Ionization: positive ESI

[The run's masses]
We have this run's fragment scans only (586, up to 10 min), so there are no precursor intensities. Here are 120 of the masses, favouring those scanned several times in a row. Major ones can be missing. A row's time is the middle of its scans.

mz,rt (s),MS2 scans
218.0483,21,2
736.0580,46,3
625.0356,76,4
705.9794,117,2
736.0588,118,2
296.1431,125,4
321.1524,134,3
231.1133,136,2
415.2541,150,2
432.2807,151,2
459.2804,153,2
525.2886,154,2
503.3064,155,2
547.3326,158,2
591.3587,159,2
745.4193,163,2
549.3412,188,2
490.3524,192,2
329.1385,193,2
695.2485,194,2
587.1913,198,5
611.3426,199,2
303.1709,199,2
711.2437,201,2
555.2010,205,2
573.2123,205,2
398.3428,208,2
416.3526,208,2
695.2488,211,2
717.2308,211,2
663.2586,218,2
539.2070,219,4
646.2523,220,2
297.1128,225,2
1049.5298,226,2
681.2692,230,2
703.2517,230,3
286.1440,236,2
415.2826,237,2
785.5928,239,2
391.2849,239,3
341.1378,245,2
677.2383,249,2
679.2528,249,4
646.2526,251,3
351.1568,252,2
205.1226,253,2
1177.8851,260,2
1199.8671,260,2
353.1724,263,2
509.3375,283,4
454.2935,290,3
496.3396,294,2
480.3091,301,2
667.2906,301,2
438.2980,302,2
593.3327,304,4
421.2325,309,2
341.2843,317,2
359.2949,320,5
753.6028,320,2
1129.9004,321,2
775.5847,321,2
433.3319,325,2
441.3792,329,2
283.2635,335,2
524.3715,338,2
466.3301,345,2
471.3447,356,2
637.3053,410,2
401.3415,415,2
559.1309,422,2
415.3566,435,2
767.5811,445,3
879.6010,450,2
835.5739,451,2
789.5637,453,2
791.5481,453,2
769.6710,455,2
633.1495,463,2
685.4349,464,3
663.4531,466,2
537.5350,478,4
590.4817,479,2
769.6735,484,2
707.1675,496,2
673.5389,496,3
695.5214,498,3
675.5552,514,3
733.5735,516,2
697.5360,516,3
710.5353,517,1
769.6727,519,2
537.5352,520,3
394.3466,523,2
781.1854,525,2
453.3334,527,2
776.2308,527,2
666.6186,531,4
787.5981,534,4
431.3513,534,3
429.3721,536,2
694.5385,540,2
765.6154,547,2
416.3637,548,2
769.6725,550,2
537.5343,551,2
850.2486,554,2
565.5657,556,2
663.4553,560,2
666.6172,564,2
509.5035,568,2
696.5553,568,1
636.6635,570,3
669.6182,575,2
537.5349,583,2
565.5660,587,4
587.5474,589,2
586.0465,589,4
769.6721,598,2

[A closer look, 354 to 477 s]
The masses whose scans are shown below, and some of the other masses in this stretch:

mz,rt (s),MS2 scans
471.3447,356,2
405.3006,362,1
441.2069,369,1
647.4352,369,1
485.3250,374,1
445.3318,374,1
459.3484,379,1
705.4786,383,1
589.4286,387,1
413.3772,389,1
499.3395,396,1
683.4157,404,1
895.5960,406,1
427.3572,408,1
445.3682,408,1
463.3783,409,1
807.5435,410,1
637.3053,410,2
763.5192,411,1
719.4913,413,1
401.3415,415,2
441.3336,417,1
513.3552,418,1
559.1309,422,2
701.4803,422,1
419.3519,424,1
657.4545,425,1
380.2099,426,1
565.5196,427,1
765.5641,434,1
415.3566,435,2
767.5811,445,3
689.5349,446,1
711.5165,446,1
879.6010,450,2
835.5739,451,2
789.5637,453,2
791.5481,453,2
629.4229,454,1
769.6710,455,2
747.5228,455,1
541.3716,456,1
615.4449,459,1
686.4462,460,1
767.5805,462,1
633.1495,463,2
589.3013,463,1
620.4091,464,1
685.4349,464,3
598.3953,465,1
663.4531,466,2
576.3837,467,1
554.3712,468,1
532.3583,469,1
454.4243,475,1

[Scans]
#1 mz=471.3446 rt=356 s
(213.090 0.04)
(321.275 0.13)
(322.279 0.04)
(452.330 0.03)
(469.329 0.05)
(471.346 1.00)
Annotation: Ion formula probably C28H48NaO4+. (p = 0.55).
Peak assignments:
- 471.346: C28H48NaO4+ precursor
- 321.275: C19H38NaO2+
- 213.090: C12H14NaO2+

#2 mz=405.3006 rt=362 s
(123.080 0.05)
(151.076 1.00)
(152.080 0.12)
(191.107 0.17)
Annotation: Composition C25H41O4+; not identified further. (p = 1.00). Likely class: Prenol lipids.
Peak assignments:
- 191.107: C12H15O2+
- 151.076: C9H11O2+
- 123.080: C8H11O+

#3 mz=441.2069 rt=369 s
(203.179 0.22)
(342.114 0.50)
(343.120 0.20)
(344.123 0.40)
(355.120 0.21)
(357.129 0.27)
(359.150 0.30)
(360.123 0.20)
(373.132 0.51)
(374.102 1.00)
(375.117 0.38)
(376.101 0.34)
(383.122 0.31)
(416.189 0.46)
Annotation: Reads as metal adduct ion. (p = 0.50)

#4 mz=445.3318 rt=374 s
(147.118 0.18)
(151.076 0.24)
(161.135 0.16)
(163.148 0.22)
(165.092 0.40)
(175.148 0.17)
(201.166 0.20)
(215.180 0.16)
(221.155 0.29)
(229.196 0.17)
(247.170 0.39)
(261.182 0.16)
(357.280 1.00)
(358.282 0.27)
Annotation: [M+H-H2O]+ of C28H46O5; best candidate, uncertain: CC(CCC(=O)OCC=CCO)C1CCC2C3CCC4CC(O)CCC4(C)C3CC(O)C12C. (p = 0.56). Likely class: Steroids and steroid derivatives.
Peak assignments:
- 357.280: C24H37O2+ (C4H8O2 lost)
- 247.170: C16H23O2+
- 229.196: C17H25+
- 221.155: C14H21O2+
- 215.180: C16H23+
- 175.148: C13H19+
- 163.148: C12H19+
- 151.076: C9H11O2+
- 147.118: C11H15+
Ranked candidates for C28H46O5 [M+H-H2O]+:
- CC(CCC(=O)OCC=CCO)C1CCC2C3CCC4CC(O)CCC4(C)C3CC(O)C12C, p=0.56
- CC(CCC(=O)OCC=CCO)C1CCC2C3C(O)CC4CC(O)CCC4(C)C3CCC12C, p=0.16
- not listed, p=0.28

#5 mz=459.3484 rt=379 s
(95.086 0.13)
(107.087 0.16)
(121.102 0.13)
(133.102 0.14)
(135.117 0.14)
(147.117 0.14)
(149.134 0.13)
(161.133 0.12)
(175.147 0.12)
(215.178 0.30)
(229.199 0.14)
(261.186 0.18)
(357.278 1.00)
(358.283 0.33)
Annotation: Ion formula probably C29H47O4+. (p = 0.55). Likely class: Steroids and steroid derivatives.
Peak assignments:
- 357.278: C24H37O2+
- 261.186: C17H25O2+
- 161.133: C12H17+
- 147.117: C11H15+
- 135.117: C10H15+
- 133.102: C10H13+
- 121.102: C9H13+
- 107.087: C8H11+
- 95.086: C7H11+

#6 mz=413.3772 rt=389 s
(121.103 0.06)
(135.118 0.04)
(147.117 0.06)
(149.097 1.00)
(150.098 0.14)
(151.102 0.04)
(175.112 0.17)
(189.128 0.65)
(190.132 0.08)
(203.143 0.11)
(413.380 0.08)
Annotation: Tentatively alpha-Tocopherol, Cc1c(C)c2c(c(C)c1O)CCC(C)(CCCC(C)CCCC(C)CCCC(C)C)O2 or a related isomer (C29H50O2, [M+H-H2O]+). (p = 0.61). Likely class: Prenol lipids.
Peak assignments:
- 413.380: C29H49O+ precursor
- 203.143: C14H19O+
- 189.128: C13H17O+
- 175.112: C12H15O+
- 149.097: C10H13O+
- 147.117: C11H15+
- 135.118: C10H15+

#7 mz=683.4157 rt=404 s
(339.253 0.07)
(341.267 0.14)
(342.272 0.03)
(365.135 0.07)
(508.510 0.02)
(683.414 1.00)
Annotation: Ion formula probably C38H60NaO9+. (p = 0.61).
Peak assignments:
- 683.414: C38H60NaO9+ precursor
- 341.267: C18H38NaO4+
- 339.253: C20H35O4+

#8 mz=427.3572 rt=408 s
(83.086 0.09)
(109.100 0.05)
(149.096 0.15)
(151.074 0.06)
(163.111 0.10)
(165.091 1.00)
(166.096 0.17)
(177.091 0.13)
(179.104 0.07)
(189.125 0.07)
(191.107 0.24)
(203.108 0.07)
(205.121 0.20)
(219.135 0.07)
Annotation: Composition C29H47O2+; not identified further. (p = 0.94). Likely class: Prenol lipids.
Peak assignments:
- 191.107: C12H15O2+
- 177.091: C11H13O2+
- 165.091: C10H13O2+
- 163.111: C11H15O+
- 149.096: C10H13O+
- 83.086: C6H11+
Ranked candidates for C29H46O2 [M+H]+:
- CC(C)=CCCC(C)=CCCC(C)CCCC1(C)CCc2c(C)c(O)c(C)c(C)c2O1, p=0.48
- not listed, p=0.52

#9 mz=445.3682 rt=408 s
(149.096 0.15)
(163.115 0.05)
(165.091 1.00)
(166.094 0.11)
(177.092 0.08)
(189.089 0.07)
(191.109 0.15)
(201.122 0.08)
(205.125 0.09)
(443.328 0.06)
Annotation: Likely formula C29H48O3 ([M+H]+, ion C29H49O3+). This scan alone may not settle the call. (p = 0.70).
Peak assignments:
- 177.092: C11H13O2+
- 165.091: C10H13O2+
- 149.096: C10H13O+

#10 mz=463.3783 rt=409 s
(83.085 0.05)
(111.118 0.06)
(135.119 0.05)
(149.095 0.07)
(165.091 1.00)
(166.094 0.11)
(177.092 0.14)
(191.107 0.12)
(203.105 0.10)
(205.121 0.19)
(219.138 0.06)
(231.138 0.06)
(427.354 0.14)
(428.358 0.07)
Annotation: Composition C29H51O4+; not identified further. Another ion of the same compound would help confirm this. (p = 0.94).
Peak assignments:
- 231.138: C15H19O2+
- 219.138: C14H19O2+
- 191.107: C12H15O2+
- 165.091: C10H13O2+
- 149.095: C10H13O+
- 111.118: C8H15+

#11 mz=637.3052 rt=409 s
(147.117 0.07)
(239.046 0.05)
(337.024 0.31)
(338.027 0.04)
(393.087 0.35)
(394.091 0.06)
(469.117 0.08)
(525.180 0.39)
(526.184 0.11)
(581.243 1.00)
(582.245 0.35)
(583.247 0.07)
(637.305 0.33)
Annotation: Ion formula probably C33H51O8P2+. (p = 0.58).
Peak assignments:
- 637.305: C33H51O8P2+ precursor
- 581.243: C29H43O8P2+ (C4H8 lost)
- 525.180: C25H35O8P2+
- 469.117: C21H27O8P2+
- 393.087: C15H23O8P2+
- 337.024: C11H15O8P2+
- 147.117: C11H15+

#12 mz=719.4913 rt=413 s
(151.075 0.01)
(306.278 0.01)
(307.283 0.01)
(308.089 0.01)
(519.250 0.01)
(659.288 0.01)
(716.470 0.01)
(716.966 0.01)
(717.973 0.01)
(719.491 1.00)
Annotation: Composition C36H72NaO12+; not identified further. Another ion of the same compound would help confirm this.

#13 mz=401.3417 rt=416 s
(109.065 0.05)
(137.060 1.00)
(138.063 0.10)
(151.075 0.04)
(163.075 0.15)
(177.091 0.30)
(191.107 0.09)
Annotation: Composition C27H45O2+; not identified further. (p = 0.99). Likely class: Prenol lipids.
Peak assignments:
- 191.107: C12H15O2+
- 177.091: C11H13O2+
- 163.075: C10H11O2+
- 151.075: C9H11O2+
- 137.060: C8H9O2+
- 109.065: C7H9O+

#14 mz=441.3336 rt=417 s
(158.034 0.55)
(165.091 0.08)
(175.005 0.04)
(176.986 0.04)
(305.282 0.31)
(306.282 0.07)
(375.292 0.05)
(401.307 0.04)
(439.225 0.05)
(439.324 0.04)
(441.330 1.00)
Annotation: Ion formula probably C27H46NaO3+. Another ion of the same compound would help confirm this. (p = 0.73).
Peak assignments:
- 441.330: C27H46NaO3+ precursor
- 305.282: C19H38NaO+
- 165.091: C10H13O2+
- 158.034: C8H7NaO2+•

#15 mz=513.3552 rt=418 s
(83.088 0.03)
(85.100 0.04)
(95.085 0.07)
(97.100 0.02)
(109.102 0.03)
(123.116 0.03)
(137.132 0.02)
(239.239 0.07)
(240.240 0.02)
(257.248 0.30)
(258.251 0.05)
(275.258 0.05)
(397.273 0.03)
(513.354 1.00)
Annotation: By mass alone: 137.132 C10H17+, 109.102 C8H13+, 95.085 C7H11+, 85.100 C6H13+. Candidate ion formulas, none certain: C27H49N2O7+ 0.10. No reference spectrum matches.

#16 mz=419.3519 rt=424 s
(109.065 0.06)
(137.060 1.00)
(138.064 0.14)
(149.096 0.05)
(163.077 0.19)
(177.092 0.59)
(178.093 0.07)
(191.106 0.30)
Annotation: Likely formula C27H46O3 ([M+H]+, ion C27H47O3+). (p = 0.97). Likely class: Prenol lipids.
Peak assignments:
- 191.106: C12H15O2+
- 177.092: C11H13O2+
- 149.096: C10H13O+
- 137.060: C8H9O2+
- 109.065: C7H9O+
Ranked candidates for C27H46O3 [M+H]+:
- Cc1cc(O)cc2c1OC(C)(CCCC(C)CCCC(C)CCCC(C)CO)CC2, p=0.49
- not listed, p=0.51

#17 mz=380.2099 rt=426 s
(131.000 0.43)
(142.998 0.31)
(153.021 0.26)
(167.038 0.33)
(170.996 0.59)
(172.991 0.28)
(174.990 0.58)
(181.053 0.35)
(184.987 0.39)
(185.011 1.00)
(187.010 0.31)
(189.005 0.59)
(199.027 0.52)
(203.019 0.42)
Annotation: Reads as metal adduct ion. (p = 0.60)

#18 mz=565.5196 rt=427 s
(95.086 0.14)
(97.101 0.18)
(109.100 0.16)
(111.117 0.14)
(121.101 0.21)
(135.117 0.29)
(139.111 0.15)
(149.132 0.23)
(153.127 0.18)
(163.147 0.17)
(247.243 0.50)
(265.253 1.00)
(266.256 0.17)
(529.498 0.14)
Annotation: Composition C36H69O4+; not identified further. (p = 1.00). Likely class: Fatty Acyls.
Peak assignments:
- 529.498: C36H65O2+ (2 H2O lost)
- 265.253: C18H33O+
- 247.243: C18H31+
- 163.147: C12H19+
- 153.127: C10H17O+
- 149.132: C11H17+
- 139.111: C9H15O+
- 135.117: C10H15+
- 121.101: C9H13+
- 111.117: C8H15+
- 97.101: C7H13+
- 95.086: C7H11+

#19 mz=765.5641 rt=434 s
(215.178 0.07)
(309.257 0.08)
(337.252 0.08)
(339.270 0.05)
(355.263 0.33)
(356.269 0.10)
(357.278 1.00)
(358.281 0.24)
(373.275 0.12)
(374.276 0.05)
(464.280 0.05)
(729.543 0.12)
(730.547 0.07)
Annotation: Ion formula probably C48H77O7+. (p = 0.51).
Peak assignments:
- 729.543: C48H73O5+ (2 H2O lost)
- 373.275: C24H37O3+
- 357.278: C24H37O2+
- 355.263: C24H35O2+
- 339.270: C24H35O+
- 337.252: C24H33O+
- 309.257: C23H33+
Ranked candidates for C48H76O7 [M+H]+:
- CC(CCC(=O)OC1CCC2(C)C(CCC3C2CC(O)C2(C)C(C(C)CCC(=O)O)CCC32)C1)C1CCC2C3CCC4CC(O)CCC4(C)C3CC(=O)C12C, p=0.28
- not listed, p=0.72

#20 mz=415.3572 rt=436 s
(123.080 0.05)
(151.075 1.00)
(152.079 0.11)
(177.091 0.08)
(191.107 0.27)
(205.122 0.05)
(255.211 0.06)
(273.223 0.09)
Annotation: Ion formula probably C28H47O2+. (p = 0.87). Likely class: Prenol lipids.
Peak assignments:
- 273.223: C19H29O+
- 255.211: C19H27+
- 205.122: C13H17O2+
- 191.107: C12H15O2+
- 177.091: C11H13O2+
- 151.075: C9H11O2+
- 123.080: C8H11O+
Ranked candidates for C28H46O2 [M+H]+:
- CC(C)=CCCC(C)CCCC(C)CCCC1(C)CCc2cc(O)c(C)c(C)c2O1, p=0.28
- CC(C)=CCCC(C)CCCC(C)CCCC1(C)CCc2c(C)c(O)cc(C)c2O1, p=0.13
- not listed, p=0.59

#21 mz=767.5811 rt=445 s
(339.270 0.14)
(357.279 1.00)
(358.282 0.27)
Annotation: Likely formula C48H78O7 ([M+H]+, ion C48H79O7+). (p = 0.89). Likely class: Steroids and steroid derivatives.
Peak assignments:
- 357.279: C24H37O2+
- 339.270: C24H35O+
Ranked candidates for C48H78O7 [M+H]+:
- CC(CCC(=O)OC1CCC2(C)C(C1)CC(O)C1C2CCC2(C)C(C(C)CCC(=O)O)CCC12)C1CCC2C3C(O)CC4CC(O)CCC4(C)C3CCC12C, p=0.12
- CC(CCC(=O)OC1CCC2(C)C(CCC3C2CC(O)C2(C)C(C(C)CCC(=O)O)CCC32)C1)C1CCC2C3CCC4CC(O)CCC4(C)C3CC(O)C12C, p=0.08
- CC(CCC(=O)O)C1CCC2C3C(O)CC4CC(OC(=O)CCC(C)C5CCC6C7CCC8CC(O)CCC8(C)C7CC(O)C56C)CCC4(C)C3CCC12C, p=0.03
- CC(CCC(=O)OC1CCC2(C)C(C1)CC(O)C1C2CCC2(C)C(C(C)CCC(=O)O)CCC12)C1CCC2C3CC(O)C4CC(O)CCC4(C)C3CCC12C, p=0.03
- CC(CCC(=O)OC1CC2CC(O)CCC2(C)C2CCC3(C)C(C(C)CCC(=O)O)CCC3C12)C1CCC2C3C(O)CC4CC(O)CCC4(C)C3CCC12C, p=0.03
- not listed, p=0.71

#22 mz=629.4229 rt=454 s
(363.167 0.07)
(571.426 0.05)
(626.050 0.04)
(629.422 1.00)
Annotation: Ion formula probably C32H62NaO10+.

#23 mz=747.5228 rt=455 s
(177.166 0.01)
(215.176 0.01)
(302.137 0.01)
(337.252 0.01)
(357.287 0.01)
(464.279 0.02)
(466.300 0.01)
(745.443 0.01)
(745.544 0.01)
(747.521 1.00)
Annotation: Ion formula probably C38H76NaO12+. This scan alone may not settle the call.

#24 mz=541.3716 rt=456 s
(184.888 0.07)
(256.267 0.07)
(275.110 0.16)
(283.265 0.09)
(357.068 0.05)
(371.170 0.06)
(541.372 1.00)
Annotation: Ion formula probably C28H54NaO8+. This scan alone may not settle the call. (p = 0.70).
Peak assignments:
- 541.372: C28H54NaO8+ precursor
- 371.170: C16H28NaO8+
- 283.265: C18H35O2+
- 275.110: C10H20NaO7+

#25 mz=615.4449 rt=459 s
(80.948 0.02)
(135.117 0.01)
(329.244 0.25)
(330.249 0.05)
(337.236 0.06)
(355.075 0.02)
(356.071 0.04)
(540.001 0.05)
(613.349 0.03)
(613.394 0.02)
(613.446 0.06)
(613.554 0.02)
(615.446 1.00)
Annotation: Reads as siloxane background ion. This scan alone may not settle the call. (p = 0.93)

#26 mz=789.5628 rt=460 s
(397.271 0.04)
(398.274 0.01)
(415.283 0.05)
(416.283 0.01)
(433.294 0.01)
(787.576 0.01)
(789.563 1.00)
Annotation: Likely CC(CCC(=O)O)C1CCC2C3C(O)CC4CC(OC(=O)CCC(C)C5CCC6C7CCC8CC(O)CCC8(C)C7CC(O)C56C)CCC4(C)C3CCC12C or a close isomer (C48H78O7, [M+Na]+). (p = 0.77). Likely class: Steroids and steroid derivatives. This scan alone may not settle the call.
Peak assignments:
- 789.563: C48H78NaO7+ precursor
- 397.271: C24H38NaO3+
Ranked candidates for C48H78O7 [M+Na]+:
- CC(CCC(=O)O)C1CCC2C3C(O)CC4CC(OC(=O)CCC(C)C5CCC6C7CCC8CC(O)CCC8(C)C7CC(O)C56C)CCC4(C)C3CCC12C, p=0.13
- CC(CCC(=O)OC1CCC2(C)C(CCC3C2CC(O)C2(C)C(C(C)CCC(=O)O)CCC32)C1)C1CCC2C3CCC4CC(O)CCC4(C)C3CC(O)C12C, p=0.07
- CC(CCC(=O)OC1CCC2(C)C(C1)CC(O)C1C2CCC2(C)C(C(C)CCC(=O)O)CCC12)C1CCC2C3C(O)CC4CC(O)CCC4(C)C3CCC12C, p=0.05
- CC(CCC(=O)OC1CC2CC(O)CCC2(C)C2CCC3(C)C(C(C)CCC(=O)O)CCC3C12)C1CCC2C3C(O)CC4CC(O)CCC4(C)C3CCC12C, p=0.03
- not listed, p=0.72

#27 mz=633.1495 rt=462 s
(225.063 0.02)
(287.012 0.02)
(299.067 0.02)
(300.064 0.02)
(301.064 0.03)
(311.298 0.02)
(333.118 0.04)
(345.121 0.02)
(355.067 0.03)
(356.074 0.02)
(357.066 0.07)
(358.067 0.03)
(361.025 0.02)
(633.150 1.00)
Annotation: Reads as siloxane background ion. This scan alone may not settle the call. (p = 0.93)

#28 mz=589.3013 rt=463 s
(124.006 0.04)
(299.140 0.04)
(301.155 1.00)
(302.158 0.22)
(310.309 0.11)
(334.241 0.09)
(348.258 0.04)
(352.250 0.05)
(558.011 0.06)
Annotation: Likely formula C33H40N4O6 ([M+H]+, ion C33H41N4O6+). (p = 0.74).
Peak assignments:
- 352.250: C20H34NO4+
- 301.155: C17H21N2O3+
- 299.140: C17H19N2O3+
Ranked candidates for C33H40N4O6 [M+H]+:
- CCC1=C(C)C(=Cc2[nH]c(Cc3[nH]c(C=C4NC(=O)C(CC)=C4C)c(C)c3CCC(=O)O)c(CCC(=O)O)c2C)NC1=O, p=0.25
- CCC1=C(C)C(=Cc2[nH]c(Cc3[nH]c(C=C4NC(=O)C(C)=C4CC)c(C)c3CCC(=O)O)c(CCC(=O)O)c2C)NC1=O, p=0.20
- CCC1=C(C)C(=O)N=C1Cc1[nH]c(Cc2[nH]c(CC3=NC(=O)C(C)=C3CC)c(C)c2CCC(=O)O)c(CCC(=O)O)c1C, p=0.06
- CCC1=C(C)C(=O)NC1=Cc1[nH]c(Cc2[nH]c(CC3=NC(=O)C(C)=C3CC)c(CCC(=O)O)c2C)c(C)c1CCC(=O)O, p=0.04
- not listed, p=0.45

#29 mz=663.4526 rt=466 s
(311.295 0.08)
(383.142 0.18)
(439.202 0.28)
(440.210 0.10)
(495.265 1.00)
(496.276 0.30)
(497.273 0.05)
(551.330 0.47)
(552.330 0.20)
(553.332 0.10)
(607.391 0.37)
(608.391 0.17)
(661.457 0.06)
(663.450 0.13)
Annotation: C42H63O4P, seen as [M+H]+. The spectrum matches Tris(2,4-di-tert-butylphenyl)phosphate, CC(C)(C)c1cc(C(C)(C)C)ccc1OP(=O)(Oc1ccc(C(C)(C)C)cc1C(C)(C)C)Oc1ccc(C(C)(C)C)cc1C(C)(C)C (MSI level 2). Class: Organic acids and derivatives / Organic phosphoric acids and derivatives.
Peak assignments:
- 663.450: C42H64O4P+ precursor
- 607.391: C38H56O4P+ (C4H8 lost)
- 551.330: C34H48O4P+
- 496.276: C30H41O4P+•
- 495.265: C30H40O4P+
- 439.202: C26H32O4P+
- 383.142: C22H24O4P+

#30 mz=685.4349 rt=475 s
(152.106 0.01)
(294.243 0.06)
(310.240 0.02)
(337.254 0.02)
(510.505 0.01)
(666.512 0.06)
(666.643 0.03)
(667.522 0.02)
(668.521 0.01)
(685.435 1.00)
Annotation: Comes out with scan 29, and the two masses fit one molecule, C42H63O4P, as [M+H]+ there and [M+Na]+ here. That would make the ion C42H63NaO4P+.

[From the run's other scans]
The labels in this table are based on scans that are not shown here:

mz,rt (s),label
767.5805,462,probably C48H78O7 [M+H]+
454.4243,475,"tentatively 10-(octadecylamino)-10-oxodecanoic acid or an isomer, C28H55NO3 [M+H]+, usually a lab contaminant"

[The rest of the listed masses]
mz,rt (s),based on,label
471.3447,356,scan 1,tentatively C28H48NaO4+
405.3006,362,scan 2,C25H41O4+
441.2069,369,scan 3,probably a metal adduct ion
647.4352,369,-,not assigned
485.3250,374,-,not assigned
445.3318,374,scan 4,"tentatively CC(CCC(=O)OCC=CCO)C1CCC2C3CCC4CC(O)CCC4(C)C3CC(O)C12C, C28H46O5 [M+H-H2O]+"
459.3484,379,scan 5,tentatively C29H47O4+
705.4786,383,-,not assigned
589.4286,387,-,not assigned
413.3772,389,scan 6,"tentatively alpha-Tocopherol or an isomer, C29H50O2 [M+H-H2O]+"
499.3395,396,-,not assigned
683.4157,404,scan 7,tentatively C38H60NaO9+
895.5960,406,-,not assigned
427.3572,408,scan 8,C29H47O2+
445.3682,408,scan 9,probably C29H48O3 [M+H]+
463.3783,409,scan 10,probably C29H51O4+
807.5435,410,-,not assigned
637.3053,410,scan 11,tentatively C33H51O8P2+
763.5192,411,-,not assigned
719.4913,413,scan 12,probably C36H72NaO12+
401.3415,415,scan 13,C27H45O2+
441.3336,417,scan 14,tentatively C27H46NaO3+
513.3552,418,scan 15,not assigned
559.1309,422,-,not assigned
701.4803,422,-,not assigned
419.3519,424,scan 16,probably C27H46O3 [M+H]+
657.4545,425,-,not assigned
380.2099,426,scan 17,probably a metal adduct ion
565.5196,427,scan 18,C36H69O4+
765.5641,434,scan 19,tentatively C48H77O7+
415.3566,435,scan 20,tentatively C28H47O2+
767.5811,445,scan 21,probably C48H78O7 [M+H]+
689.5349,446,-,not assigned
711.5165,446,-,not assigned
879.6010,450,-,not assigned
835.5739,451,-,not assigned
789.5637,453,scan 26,"likely CC(CCC(=O)O)C1CCC2C3C(O)CC4CC(OC(=O)CCC(C)C5CCC6C7CCC8CC(O)CCC8(C)C7CC(O)C56C)CCC4(C)C3CCC12C or an isomer, C48H78O7 [M+Na]+"
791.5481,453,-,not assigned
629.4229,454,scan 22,tentatively C32H62NaO10+
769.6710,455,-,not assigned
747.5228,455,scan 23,tentatively C38H76NaO12+
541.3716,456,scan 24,tentatively C28H54NaO8+
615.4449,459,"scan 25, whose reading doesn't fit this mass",not assigned
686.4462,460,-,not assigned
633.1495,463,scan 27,probably a siloxane background ion
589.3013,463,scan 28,probably C33H40N4O6 [M+H]+
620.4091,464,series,"likely a PEG-type polymer or detergent, in a series 44.026 Da apart in neutral mass"
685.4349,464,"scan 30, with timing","probably [M+Na]+ of the molecule that gives 663.4531 (putatively Tris(2,4-di-tert-butylphenyl)phosphate), usually a lab contaminant"
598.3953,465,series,"likely a PEG-type polymer or detergent, in a series 44.026 Da apart in neutral mass"
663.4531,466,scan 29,"putatively Tris(2,4-di-tert-butylphenyl)phosphate, C42H63O4P [M+H]+, usually a lab contaminant"
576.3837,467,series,"likely a PEG-type polymer or detergent, in a series 44.026 Da apart in neutral mass"
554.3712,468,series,"likely a PEG-type polymer or detergent, in a series 44.026 Da apart in neutral mass"
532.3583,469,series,"likely a PEG-type polymer or detergent, in a series 44.026 Da apart in neutral mass"

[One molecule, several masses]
- At 466 s, 2 masses probably come from one molecule, putatively Tris(2,4-di-tert-butylphenyl)phosphate (C42H63O4P), usually a lab contaminant: 663.4531 [M+H]+ and 685.4349 [M+Na]+.